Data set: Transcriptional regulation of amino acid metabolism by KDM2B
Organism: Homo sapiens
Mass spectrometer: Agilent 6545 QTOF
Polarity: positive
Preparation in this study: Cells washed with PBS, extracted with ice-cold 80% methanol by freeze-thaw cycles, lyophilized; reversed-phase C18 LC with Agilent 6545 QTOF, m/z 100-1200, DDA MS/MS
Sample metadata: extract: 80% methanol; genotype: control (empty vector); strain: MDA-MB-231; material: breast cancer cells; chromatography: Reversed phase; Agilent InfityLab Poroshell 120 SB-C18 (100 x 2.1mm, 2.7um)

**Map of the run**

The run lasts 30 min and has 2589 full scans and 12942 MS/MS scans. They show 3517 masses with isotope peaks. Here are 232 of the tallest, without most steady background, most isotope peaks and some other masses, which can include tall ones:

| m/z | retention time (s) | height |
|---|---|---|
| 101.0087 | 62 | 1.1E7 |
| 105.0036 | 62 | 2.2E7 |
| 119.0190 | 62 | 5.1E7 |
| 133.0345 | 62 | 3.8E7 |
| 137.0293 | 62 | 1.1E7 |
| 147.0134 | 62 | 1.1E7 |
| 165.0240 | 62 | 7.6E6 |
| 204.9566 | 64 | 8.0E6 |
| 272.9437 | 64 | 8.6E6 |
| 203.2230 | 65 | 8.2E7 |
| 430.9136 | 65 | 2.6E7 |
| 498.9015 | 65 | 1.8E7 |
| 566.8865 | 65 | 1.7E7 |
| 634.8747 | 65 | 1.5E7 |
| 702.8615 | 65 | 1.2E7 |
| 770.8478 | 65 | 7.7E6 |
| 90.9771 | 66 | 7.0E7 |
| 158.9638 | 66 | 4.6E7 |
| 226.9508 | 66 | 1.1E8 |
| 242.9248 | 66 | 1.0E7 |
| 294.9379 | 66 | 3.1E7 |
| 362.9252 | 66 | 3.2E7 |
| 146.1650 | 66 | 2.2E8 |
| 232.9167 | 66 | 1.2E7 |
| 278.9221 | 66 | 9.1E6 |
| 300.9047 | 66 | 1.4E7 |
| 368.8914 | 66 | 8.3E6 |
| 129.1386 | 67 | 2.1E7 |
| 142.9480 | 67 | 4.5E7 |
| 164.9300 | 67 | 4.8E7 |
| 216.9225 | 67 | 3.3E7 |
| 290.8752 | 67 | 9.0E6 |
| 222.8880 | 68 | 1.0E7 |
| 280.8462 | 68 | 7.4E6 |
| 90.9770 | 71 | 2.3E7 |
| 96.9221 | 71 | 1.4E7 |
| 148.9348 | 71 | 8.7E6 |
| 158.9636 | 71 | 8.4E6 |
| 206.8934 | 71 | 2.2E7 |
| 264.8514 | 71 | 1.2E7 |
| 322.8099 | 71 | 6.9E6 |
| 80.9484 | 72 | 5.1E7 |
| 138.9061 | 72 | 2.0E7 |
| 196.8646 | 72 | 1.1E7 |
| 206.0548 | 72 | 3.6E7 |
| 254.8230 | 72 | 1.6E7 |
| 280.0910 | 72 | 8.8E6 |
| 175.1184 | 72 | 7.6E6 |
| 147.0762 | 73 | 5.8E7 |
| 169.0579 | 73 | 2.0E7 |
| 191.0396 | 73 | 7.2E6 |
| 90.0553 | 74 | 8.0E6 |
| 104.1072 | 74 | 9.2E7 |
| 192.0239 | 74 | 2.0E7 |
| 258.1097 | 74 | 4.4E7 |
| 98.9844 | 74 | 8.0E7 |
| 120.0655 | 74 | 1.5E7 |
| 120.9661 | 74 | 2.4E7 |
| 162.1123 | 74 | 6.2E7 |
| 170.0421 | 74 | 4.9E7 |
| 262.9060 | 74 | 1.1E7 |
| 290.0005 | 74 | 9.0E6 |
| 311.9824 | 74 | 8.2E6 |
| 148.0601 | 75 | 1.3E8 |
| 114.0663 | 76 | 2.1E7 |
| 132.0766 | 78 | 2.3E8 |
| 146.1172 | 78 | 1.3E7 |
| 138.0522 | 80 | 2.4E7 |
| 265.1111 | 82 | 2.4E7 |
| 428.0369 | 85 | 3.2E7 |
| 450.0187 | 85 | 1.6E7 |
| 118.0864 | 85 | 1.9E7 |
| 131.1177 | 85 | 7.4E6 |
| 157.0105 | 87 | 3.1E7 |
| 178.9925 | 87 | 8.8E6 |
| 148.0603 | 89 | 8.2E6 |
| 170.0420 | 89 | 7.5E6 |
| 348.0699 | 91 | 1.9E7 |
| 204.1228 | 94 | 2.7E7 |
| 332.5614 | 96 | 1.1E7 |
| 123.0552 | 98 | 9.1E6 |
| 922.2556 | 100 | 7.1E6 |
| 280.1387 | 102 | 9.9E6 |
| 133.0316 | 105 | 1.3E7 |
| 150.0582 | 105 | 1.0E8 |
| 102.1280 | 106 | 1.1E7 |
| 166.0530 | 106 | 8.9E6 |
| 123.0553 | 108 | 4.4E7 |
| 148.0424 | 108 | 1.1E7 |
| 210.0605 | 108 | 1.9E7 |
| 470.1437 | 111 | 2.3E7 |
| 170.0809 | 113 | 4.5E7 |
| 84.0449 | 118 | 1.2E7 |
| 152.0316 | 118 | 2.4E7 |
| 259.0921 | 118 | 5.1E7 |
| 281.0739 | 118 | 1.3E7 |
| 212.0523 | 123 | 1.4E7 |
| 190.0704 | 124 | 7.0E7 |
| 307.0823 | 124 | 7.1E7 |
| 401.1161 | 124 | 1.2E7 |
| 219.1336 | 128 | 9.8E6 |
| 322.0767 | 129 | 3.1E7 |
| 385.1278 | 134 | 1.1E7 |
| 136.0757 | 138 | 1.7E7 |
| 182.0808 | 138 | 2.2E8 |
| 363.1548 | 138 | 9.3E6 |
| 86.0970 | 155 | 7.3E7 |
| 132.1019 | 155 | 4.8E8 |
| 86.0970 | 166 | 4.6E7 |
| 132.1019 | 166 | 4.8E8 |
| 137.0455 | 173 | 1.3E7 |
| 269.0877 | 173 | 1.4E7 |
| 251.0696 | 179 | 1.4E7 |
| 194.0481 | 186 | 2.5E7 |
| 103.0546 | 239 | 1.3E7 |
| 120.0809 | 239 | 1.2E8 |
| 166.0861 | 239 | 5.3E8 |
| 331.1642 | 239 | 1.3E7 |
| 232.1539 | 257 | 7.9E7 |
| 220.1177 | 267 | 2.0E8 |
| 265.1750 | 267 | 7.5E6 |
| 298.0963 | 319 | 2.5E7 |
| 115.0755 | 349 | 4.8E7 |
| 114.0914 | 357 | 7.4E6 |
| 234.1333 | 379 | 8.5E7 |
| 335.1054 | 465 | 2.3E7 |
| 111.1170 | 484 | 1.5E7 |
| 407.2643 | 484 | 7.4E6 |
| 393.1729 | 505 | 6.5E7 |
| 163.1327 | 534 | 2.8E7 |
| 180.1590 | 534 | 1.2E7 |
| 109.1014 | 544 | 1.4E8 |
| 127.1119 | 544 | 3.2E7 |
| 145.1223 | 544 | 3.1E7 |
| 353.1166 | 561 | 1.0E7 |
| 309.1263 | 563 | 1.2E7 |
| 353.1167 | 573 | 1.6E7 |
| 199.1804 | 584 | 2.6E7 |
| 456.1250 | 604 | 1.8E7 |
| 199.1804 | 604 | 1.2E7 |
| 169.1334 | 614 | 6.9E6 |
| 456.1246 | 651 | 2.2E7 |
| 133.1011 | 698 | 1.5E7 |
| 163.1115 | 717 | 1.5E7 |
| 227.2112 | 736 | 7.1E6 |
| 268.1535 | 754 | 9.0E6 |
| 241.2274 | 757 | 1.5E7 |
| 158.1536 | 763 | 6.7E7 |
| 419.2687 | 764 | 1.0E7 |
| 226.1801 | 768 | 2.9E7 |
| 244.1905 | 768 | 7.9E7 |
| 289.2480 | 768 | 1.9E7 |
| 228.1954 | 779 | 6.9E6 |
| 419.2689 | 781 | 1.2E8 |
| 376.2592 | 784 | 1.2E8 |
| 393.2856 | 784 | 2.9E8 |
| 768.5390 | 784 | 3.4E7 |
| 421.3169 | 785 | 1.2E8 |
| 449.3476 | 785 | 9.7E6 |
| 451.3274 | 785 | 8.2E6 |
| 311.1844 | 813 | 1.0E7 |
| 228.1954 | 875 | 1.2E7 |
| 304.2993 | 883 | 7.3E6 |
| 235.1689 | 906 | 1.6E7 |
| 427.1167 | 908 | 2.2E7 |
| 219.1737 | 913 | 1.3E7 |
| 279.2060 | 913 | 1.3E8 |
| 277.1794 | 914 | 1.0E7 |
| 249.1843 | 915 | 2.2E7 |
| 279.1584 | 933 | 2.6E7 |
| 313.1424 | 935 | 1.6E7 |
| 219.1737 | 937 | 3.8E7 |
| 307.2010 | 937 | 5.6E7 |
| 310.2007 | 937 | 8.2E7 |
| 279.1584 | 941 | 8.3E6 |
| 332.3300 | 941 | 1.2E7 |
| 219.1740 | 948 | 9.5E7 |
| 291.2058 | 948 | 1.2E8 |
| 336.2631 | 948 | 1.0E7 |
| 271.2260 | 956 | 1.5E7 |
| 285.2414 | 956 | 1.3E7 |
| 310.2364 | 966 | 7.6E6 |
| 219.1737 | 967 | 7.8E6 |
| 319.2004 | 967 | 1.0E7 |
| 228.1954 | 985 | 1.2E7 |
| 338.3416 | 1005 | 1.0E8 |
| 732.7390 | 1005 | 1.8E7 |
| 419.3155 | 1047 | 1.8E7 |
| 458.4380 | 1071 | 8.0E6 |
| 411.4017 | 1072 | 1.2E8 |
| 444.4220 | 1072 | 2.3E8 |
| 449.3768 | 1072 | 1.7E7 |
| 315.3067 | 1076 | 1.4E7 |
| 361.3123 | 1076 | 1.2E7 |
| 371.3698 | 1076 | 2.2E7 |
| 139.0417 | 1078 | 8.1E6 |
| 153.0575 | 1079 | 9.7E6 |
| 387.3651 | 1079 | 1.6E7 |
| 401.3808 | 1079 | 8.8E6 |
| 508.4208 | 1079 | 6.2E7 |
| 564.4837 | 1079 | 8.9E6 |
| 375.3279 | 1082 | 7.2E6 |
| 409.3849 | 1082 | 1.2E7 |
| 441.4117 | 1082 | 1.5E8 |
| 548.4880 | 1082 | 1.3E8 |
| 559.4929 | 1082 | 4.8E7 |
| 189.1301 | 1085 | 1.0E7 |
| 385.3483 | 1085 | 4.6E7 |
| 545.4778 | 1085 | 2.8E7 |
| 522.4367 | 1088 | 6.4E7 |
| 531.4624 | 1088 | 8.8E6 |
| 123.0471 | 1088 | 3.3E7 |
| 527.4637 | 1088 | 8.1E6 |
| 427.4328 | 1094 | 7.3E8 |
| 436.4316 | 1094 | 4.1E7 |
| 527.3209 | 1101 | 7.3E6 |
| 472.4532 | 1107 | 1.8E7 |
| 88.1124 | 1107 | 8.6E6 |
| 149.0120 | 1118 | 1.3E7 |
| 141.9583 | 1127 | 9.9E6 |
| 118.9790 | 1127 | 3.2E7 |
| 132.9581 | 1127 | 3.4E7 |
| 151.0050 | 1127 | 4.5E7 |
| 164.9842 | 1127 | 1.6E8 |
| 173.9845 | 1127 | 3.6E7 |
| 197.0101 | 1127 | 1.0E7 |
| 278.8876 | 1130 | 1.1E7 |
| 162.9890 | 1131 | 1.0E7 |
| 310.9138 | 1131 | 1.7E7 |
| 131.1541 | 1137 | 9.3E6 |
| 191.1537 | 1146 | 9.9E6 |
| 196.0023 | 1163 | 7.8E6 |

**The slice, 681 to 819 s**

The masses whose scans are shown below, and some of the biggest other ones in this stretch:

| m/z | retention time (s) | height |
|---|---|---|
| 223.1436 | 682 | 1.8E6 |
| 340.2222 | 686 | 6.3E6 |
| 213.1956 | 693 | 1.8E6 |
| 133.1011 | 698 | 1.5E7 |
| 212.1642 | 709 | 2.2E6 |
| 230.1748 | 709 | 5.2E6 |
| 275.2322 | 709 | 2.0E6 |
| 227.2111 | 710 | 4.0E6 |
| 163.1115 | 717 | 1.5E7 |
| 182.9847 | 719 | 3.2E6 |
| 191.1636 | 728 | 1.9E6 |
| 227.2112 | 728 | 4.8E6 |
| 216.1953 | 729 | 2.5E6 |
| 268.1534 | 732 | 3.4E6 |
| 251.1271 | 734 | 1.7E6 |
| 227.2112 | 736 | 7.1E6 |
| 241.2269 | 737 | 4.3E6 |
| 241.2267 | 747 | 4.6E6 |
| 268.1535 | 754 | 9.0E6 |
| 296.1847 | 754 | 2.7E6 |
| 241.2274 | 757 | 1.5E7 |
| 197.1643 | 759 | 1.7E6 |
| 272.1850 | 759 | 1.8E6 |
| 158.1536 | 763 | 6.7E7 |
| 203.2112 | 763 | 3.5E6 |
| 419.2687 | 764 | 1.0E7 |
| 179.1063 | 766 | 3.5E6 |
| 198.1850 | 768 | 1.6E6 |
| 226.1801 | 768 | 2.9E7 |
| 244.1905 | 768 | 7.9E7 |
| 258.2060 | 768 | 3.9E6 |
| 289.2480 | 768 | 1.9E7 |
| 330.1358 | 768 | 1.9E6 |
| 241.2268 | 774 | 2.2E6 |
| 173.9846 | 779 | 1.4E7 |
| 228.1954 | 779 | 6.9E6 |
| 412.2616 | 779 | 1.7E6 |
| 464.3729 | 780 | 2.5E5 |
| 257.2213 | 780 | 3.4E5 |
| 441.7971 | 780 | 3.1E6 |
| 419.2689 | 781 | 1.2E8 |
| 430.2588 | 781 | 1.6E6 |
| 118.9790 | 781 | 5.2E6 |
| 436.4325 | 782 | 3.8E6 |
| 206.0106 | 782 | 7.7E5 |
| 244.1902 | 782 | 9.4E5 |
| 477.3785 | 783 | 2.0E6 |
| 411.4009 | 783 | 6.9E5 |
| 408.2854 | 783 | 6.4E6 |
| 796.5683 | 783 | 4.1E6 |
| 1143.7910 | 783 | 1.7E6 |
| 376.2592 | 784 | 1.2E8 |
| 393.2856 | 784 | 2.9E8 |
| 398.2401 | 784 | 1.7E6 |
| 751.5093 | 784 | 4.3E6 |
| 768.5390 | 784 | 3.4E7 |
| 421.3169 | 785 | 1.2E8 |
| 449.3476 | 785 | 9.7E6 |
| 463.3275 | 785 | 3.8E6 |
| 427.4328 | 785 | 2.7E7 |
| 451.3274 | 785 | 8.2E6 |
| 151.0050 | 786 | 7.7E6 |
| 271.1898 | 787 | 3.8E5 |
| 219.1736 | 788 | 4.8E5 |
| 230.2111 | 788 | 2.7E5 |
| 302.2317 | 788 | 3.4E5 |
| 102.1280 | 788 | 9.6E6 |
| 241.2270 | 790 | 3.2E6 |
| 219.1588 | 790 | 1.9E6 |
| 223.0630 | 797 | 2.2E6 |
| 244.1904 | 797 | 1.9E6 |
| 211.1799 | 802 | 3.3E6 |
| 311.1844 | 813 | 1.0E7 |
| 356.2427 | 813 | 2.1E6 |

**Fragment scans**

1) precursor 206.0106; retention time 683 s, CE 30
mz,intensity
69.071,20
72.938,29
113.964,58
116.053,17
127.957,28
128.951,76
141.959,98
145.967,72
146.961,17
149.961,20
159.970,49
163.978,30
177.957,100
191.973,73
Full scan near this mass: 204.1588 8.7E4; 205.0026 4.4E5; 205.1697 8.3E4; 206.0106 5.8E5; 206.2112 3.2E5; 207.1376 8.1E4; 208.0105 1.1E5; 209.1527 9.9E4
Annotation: Likely inorganic or metal-containing ion.

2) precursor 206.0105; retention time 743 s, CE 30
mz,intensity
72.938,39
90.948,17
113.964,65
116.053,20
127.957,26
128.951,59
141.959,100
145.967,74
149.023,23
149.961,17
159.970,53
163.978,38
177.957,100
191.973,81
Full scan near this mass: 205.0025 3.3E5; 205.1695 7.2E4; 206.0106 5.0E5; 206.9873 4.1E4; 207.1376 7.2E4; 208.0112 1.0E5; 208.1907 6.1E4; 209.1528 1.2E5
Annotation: Likely inorganic or metal-containing ion.

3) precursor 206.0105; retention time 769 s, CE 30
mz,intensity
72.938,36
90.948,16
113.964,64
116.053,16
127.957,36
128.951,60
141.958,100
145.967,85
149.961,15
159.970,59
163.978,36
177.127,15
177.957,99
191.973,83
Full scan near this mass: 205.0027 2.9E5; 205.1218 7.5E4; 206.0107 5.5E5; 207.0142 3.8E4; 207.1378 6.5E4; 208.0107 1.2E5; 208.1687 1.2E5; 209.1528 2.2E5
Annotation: Likely inorganic or metal-containing ion.

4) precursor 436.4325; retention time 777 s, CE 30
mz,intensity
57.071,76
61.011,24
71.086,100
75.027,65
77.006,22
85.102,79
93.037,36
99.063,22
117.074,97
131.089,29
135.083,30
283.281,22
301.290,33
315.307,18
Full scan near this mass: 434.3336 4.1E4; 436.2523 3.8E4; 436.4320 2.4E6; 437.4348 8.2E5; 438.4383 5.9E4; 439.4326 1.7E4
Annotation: Small ions: 85.102 C6H13+, 71.086 C5H11+. Formula: undetermined. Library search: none.

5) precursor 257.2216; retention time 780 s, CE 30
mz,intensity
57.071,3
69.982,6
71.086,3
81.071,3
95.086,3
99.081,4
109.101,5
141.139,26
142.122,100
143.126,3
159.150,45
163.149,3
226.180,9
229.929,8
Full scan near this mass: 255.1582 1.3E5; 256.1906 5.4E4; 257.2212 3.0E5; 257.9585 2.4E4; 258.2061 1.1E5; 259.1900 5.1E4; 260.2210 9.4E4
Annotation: C14H29N2O2+; most likely C14H28N2O2 as [M+H]+. No structure assigned.
Ranked candidates for C14H28N2O2 [M+H]+:
N-[2-(hexanoylamino)ethyl]hexanamide, CCCCCC(=O)NCCNC(=O)CCCCC, p=36%
2-ethyl-N-[2-(2-ethylbutanoylamino)ethyl]butanamide, CCC(CC)C(=O)NCCNC(=O)C(CC)CC, p=6%
something else, p=58%
Peaks:
109.101 C8H13+ loss of C6H16N2O2
141.139 C8H17N2+ loss of C6H12O2
142.122 C8H16NO+ loss of C6H13NO
159.150 C8H19N2O+ loss of C6H10O

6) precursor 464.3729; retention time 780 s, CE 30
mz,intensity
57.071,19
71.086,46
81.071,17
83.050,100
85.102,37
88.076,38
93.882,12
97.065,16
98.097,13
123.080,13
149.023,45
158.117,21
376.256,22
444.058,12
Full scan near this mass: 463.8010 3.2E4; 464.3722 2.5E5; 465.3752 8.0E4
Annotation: Ion formula probably C28H50NO4+.
Peaks:
57.071 C4H9+
71.086 C5H11+
81.071 C6H9+
83.050 C5H7O+
85.102 C6H13+
88.076 C4H10NO+
97.065 C6H9O+
98.097 C6H12N+
123.080 C8H11O+
149.023 C8H5O3+
158.117 C8H16NO2+

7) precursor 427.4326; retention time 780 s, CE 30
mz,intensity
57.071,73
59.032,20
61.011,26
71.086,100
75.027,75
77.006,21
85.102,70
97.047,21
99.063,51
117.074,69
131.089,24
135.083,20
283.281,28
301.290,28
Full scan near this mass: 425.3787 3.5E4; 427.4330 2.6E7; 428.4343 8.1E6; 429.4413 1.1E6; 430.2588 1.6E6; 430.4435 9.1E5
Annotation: Small ions: 85.102 C6H13+, 71.086 C5H11+. Formula: undetermined. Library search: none.

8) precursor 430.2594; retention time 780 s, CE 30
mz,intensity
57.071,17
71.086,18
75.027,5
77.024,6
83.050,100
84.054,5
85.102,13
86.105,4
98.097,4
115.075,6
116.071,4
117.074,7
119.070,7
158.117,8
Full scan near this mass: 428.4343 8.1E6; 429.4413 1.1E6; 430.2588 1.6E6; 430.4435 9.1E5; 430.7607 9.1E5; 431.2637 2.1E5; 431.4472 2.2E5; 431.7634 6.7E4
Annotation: Likely multiply charged ion. Another ion of the same compound would help confirm this. The spectrum may be mixed.

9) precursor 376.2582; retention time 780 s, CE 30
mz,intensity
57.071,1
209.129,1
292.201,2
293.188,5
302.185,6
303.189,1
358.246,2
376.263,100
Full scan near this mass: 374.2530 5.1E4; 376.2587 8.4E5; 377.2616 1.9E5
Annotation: Ion formula probably C21H34N3O3+. The call may need more than this one scan.

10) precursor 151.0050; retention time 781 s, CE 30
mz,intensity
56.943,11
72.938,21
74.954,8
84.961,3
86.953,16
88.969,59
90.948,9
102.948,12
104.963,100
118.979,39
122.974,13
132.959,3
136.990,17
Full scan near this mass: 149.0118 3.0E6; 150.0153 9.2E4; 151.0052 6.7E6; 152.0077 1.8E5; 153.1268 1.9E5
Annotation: Likely inorganic or metal-containing ion.

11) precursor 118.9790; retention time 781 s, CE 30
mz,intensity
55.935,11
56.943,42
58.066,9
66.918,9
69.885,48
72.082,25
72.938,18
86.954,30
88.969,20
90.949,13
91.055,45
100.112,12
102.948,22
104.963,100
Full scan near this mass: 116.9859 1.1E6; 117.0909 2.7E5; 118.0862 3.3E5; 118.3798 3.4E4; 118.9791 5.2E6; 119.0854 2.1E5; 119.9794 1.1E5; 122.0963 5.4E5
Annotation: Likely inorganic or metal-containing ion.

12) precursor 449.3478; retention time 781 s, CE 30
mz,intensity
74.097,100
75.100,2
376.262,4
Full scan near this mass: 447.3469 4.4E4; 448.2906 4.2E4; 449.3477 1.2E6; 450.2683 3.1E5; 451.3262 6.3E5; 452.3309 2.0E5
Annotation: Small ions: 74.097 C4H12N+. Tentative formulas, best first: C25H45N4O3+, score 0.44. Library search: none.

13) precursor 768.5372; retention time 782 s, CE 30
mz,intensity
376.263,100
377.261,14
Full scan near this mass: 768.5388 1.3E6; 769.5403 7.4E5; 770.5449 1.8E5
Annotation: Elutes with scan 9, and together they fit one molecule, C21H33N3O3, as [M+H]+ there and [2M+NH4]+ here. Likely CC(C)(C)C(=O)Nc1cc(NC(=O)C(C)(C)C)cc(NC(=O)C(C)(C)C)c1 (C21H33N3O3, [2M+NH4]+). Another ion of the same compound would help confirm this.
Peaks:
377.261 C25H33N2O+

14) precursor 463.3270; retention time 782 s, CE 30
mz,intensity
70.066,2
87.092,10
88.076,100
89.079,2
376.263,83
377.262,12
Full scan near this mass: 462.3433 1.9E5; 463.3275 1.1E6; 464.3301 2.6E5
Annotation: Tentative formulas, best first: C25H43N4O4+, score 0.66. The first would be C25H42N4O4 as [M+H]+. If C25H43N4O4+: fragment formulas: 88.076 C4H10NO+, 87.092 C4H11N2+. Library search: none.

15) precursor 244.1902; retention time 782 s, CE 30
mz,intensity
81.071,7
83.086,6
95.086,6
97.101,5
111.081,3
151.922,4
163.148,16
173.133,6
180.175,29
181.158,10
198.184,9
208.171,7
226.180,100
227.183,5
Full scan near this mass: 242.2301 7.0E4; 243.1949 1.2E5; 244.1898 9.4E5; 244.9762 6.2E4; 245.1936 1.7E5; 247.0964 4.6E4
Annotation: C13H26NO3+; most likely C13H25NO3 as [M+H]+. No structure assigned.

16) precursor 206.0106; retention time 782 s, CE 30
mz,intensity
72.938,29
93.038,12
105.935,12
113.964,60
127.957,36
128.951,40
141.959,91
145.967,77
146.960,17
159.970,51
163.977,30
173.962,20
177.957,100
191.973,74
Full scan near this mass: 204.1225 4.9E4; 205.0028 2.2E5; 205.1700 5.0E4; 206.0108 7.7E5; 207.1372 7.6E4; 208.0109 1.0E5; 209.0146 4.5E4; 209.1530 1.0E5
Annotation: Likely inorganic or metal-containing ion.

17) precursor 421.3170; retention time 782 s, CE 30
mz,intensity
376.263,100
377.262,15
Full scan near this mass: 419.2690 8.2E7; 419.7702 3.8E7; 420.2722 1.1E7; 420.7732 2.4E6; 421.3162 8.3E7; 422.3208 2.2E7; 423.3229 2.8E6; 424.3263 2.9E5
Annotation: Ion formula probably C23H41N4O3+.

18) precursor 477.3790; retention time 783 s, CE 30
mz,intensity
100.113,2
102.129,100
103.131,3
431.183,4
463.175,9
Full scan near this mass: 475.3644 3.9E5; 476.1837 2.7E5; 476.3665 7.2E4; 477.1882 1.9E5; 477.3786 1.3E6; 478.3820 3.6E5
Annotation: Small ions: 102.129 C6H16N+. Tentative formulas, best first: C27H49N4O3+, score 0.39. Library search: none.

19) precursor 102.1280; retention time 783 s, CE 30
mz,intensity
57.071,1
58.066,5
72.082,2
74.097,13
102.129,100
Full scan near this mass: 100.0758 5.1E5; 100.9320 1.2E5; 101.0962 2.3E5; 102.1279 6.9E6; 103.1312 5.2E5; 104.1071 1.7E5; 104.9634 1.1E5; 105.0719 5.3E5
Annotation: Likely Triethylamine, CCN(CC)CC (C6H15N, [M+H]+). Likely class: Organonitrogen compounds.
Ranked candidates for C6H15N [M+H]+:
Triethylamine, CCN(CC)CC, p=78%
something else, p=22%
Peaks:
57.071 C4H9+ loss of C2H7N
58.066 C3H8N+ loss of C3H8
72.082 C4H10N+ loss of C2H6
74.097 C4H12N+ loss of C2H4
102.129 C6H16N+ precursor

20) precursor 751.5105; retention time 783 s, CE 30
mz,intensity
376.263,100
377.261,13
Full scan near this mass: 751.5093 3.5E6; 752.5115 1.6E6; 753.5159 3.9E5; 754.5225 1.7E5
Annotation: Elutes with scan 9, and the two masses fit one molecule, C21H33N3O3, as [M+H]+ there and [2M+H]+ here. Likely CC(C)(C)C(=O)Nc1cc(NC(=O)C(C)(C)C)cc(NC(=O)C(C)(C)C)c1 (C21H33N3O3, [2M+H]+). Another ion of the same compound would help confirm this.
Peaks:
377.261 C25H33N2O+

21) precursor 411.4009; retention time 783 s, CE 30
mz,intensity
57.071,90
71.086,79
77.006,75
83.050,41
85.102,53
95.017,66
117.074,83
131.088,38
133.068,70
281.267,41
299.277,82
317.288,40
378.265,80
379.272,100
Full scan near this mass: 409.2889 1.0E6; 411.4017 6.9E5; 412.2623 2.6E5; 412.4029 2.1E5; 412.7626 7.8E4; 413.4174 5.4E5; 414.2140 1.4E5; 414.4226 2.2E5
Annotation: Small ions: 85.102 C6H13+, 83.050 C5H7O+. Formula: undetermined. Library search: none.

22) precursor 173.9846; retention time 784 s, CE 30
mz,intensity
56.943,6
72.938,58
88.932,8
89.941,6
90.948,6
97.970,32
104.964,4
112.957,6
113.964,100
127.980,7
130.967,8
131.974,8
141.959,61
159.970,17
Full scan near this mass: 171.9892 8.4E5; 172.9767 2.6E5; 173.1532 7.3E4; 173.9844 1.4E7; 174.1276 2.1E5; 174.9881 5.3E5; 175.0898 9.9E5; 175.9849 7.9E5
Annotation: Likely inorganic or metal-containing ion.

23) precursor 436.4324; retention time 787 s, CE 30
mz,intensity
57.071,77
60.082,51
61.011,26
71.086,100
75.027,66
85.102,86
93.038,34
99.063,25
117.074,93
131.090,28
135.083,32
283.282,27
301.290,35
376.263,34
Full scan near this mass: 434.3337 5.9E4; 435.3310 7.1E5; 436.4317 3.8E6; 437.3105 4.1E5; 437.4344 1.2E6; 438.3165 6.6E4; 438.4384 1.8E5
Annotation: Small ions: 85.102 C6H13+. Formula: undetermined. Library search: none.

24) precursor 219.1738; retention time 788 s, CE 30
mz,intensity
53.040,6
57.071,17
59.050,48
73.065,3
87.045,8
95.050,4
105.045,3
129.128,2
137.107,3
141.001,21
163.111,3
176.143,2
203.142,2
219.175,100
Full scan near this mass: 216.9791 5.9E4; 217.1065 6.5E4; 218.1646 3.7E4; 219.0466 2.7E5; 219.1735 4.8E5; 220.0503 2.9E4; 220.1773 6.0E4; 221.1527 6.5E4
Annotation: Ion formula probably C15H23O+.
Peaks:
53.040 C4H5+ loss of C11H18O
57.071 C4H9+ loss of C11H14O
59.050 C3H7O+ loss of C12H16
73.065 C4H9O+ loss of C11H14
95.050 C6H7O+ loss of C9H16
219.175 C15H23O+ precursor

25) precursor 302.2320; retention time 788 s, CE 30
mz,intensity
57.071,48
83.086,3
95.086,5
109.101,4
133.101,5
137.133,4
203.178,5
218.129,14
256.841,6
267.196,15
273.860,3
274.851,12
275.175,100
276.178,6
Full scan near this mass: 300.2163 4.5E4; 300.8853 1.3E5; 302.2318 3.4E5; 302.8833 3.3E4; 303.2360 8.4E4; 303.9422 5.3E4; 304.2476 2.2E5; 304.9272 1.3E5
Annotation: Ion formula C16H32NO4+; adduct and structure open. A better scan would help confirm this.

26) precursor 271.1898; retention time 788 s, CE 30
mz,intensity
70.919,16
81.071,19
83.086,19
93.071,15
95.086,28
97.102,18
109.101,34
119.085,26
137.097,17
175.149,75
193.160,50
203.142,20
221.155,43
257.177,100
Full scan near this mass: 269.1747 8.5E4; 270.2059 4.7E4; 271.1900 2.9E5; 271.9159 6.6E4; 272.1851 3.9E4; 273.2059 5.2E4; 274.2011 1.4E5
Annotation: Ion formula C15H27O4+; adduct and structure open.
Peaks:
81.071 C6H9+ loss of C9H18O4
83.086 C6H11+ loss of C9H16O4
93.071 C7H9+ loss of C8H18O4
95.086 C7H11+ loss of C8H16O4
97.102 C7H13+ loss of C8H14O4
109.101 C8H13+ loss of C7H14O4
119.085 C9H11+
137.097 C9H13O+ loss of C6H14O3
175.149 C13H19+
193.160 C13H21O+ loss of C2H6O3
221.155 C14H21O2+

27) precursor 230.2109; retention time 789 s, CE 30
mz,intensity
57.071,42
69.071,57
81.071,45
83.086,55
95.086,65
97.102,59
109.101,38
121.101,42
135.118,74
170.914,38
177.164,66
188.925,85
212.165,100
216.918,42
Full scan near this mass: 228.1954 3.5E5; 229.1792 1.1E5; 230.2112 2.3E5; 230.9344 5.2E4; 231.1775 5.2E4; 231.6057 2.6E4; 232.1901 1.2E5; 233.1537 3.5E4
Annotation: Ion formula C13H28NO2+; adduct and structure open.
Peaks:
57.071 C4H9+ loss of C9H19NO2
69.071 C5H9+ loss of C8H19NO2
81.071 C6H9+
83.086 C6H11+ loss of C7H17NO2
95.086 C7H11+
97.102 C7H13+ loss of C6H15NO2
109.101 C8H13+
121.101 C9H13+
135.118 C10H15+
177.164 C13H21+ loss of 2 H2O + NH3

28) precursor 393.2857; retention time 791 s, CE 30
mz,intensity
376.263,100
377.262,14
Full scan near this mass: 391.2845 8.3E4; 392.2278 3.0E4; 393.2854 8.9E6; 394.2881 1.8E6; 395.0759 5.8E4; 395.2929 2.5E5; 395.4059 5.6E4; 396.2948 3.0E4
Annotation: Elutes with scan 13, and together they fit one molecule, C21H33N3O3, as [2M+NH4]+ there and [M+NH4]+ here. That would make the ion C21H37N4O3+.

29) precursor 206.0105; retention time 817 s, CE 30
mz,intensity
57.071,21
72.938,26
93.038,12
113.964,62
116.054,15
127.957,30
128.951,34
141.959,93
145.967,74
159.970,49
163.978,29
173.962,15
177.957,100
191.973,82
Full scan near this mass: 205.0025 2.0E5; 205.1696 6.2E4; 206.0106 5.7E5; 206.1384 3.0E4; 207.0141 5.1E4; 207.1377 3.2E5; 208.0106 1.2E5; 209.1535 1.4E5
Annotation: Likely inorganic or metal-containing ion.

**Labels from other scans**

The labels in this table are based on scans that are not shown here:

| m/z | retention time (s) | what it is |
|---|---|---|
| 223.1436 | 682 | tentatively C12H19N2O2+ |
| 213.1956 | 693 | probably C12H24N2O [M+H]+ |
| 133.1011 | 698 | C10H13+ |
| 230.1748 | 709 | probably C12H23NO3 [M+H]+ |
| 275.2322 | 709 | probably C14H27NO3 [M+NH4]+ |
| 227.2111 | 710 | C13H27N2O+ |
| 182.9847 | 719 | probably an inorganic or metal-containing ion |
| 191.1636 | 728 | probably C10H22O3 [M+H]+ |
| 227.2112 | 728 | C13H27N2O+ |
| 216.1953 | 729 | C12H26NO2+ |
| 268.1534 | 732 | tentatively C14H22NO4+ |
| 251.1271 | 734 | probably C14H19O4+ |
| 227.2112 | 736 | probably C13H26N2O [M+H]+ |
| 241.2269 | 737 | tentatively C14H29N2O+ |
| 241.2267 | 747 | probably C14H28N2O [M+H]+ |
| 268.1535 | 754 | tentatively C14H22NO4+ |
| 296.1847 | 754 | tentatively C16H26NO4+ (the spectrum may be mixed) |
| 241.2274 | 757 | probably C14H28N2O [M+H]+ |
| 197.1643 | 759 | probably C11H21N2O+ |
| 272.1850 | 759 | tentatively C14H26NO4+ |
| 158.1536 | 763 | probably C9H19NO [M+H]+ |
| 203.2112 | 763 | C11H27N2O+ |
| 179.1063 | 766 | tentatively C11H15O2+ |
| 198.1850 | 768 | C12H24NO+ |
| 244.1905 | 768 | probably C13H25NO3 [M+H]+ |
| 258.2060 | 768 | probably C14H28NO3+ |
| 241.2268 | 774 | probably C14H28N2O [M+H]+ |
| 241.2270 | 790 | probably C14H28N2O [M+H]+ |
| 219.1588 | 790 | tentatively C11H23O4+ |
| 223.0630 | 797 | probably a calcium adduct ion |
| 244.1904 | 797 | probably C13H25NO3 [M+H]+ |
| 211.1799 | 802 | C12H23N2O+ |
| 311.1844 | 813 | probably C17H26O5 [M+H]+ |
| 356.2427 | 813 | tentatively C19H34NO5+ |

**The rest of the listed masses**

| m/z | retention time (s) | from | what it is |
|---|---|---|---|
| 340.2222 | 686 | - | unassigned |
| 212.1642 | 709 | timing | probably [M+H-H2O]+ of the molecule that gives 230.1748 (C12H23NO3) |
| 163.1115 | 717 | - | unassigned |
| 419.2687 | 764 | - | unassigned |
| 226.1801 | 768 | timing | probably [M+H-H2O]+ of the molecule that gives 244.1905 (C13H25NO3) |
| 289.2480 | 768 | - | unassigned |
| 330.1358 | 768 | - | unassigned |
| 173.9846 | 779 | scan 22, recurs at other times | probably an inorganic or metal-containing ion (perhaps background, or a peak's tail) |
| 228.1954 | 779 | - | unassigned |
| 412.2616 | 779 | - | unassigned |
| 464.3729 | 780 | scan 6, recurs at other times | tentatively C28H50NO4+ (perhaps background, or a peak's tail) |
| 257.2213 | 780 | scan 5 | probably C14H28N2O2 [M+H]+ |
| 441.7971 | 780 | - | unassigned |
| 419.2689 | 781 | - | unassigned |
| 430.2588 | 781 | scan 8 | probably a multiply charged ion |
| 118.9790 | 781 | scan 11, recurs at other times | probably an inorganic or metal-containing ion (perhaps background, or a peak's tail) |
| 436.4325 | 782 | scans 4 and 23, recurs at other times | unassigned (perhaps background, or a peak's tail) |
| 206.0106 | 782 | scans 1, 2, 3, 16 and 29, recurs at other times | probably an inorganic or metal-containing ion (perhaps background, or a peak's tail) |
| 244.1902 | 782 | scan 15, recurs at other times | probably C13H25NO3 [M+H]+ (perhaps background, or a peak's tail) |
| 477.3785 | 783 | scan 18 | unassigned |
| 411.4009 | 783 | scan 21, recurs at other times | unassigned (perhaps background, or a peak's tail) |
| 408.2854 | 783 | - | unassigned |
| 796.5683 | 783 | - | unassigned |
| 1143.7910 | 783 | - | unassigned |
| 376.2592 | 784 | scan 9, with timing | probably [M+H]+ of the molecule that gives 768.5390 (C21H33N3O3), usually a lab contaminant |
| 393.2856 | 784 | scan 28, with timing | probably [M+NH4]+ of the molecule that gives 768.5390 (C21H33N3O3), usually a lab contaminant |
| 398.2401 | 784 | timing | probably [M+Na]+ of the molecule that gives 751.5093 (C21H33N3O3), usually a lab contaminant |
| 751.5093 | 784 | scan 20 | likely CC(C)(C)C(=O)Nc1cc(NC(=O)C(C)(C)C)cc(NC(=O)C(C)(C)C)c1, C21H33N3O3 [2M+H]+, usually a lab contaminant |
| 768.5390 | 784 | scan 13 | likely CC(C)(C)C(=O)Nc1cc(NC(=O)C(C)(C)C)cc(NC(=O)C(C)(C)C)c1, C21H33N3O3 [2M+NH4]+, usually a lab contaminant |
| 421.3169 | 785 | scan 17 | tentatively C23H41N4O3+ |
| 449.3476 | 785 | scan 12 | unassigned |
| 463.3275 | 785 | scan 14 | unassigned |
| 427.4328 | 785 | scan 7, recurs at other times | unassigned (perhaps background, or a peak's tail) |
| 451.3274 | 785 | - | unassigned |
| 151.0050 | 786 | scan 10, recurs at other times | probably an inorganic or metal-containing ion (perhaps background, or a peak's tail) |
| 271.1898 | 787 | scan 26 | C15H27O4+ |
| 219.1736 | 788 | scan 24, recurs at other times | tentatively C15H23O+ (perhaps background, or a peak's tail) |
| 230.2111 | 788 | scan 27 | C13H28NO2+ |
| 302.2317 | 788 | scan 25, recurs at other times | probably C16H32NO4+ (perhaps background, or a peak's tail) |
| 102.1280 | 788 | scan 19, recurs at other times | likely Triethylamine, C6H15N [M+H]+, usually a lab contaminant (perhaps background, or a peak's tail) |

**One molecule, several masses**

- At 709 s, 2 masses probably come from one molecule, C12H23NO3: 230.1748 [M+H]+ and 212.1642 [M+H-H2O]+.
- At 768 s, 2 masses probably come from one molecule, C13H25NO3: 244.1905 [M+H]+ and 226.1801 [M+H-H2O]+.
- At 784 s, 3 masses probably come from one molecule, likely CC(C)(C)C(=O)Nc1cc(NC(=O)C(C)(C)C)cc(NC(=O)C(C)(C)C)c1 (C21H33N3O3), usually a lab contaminant: 768.5390 [2M+NH4]+, 376.2592 [M+H]+ and 393.2856 [M+NH4]+.
- At 784 s, 2 masses probably come from one molecule, likely CC(C)(C)C(=O)Nc1cc(NC(=O)C(C)(C)C)cc(NC(=O)C(C)(C)C)c1 (C21H33N3O3), usually a lab contaminant: 751.5093 [2M+H]+ and 398.2401 [M+Na]+.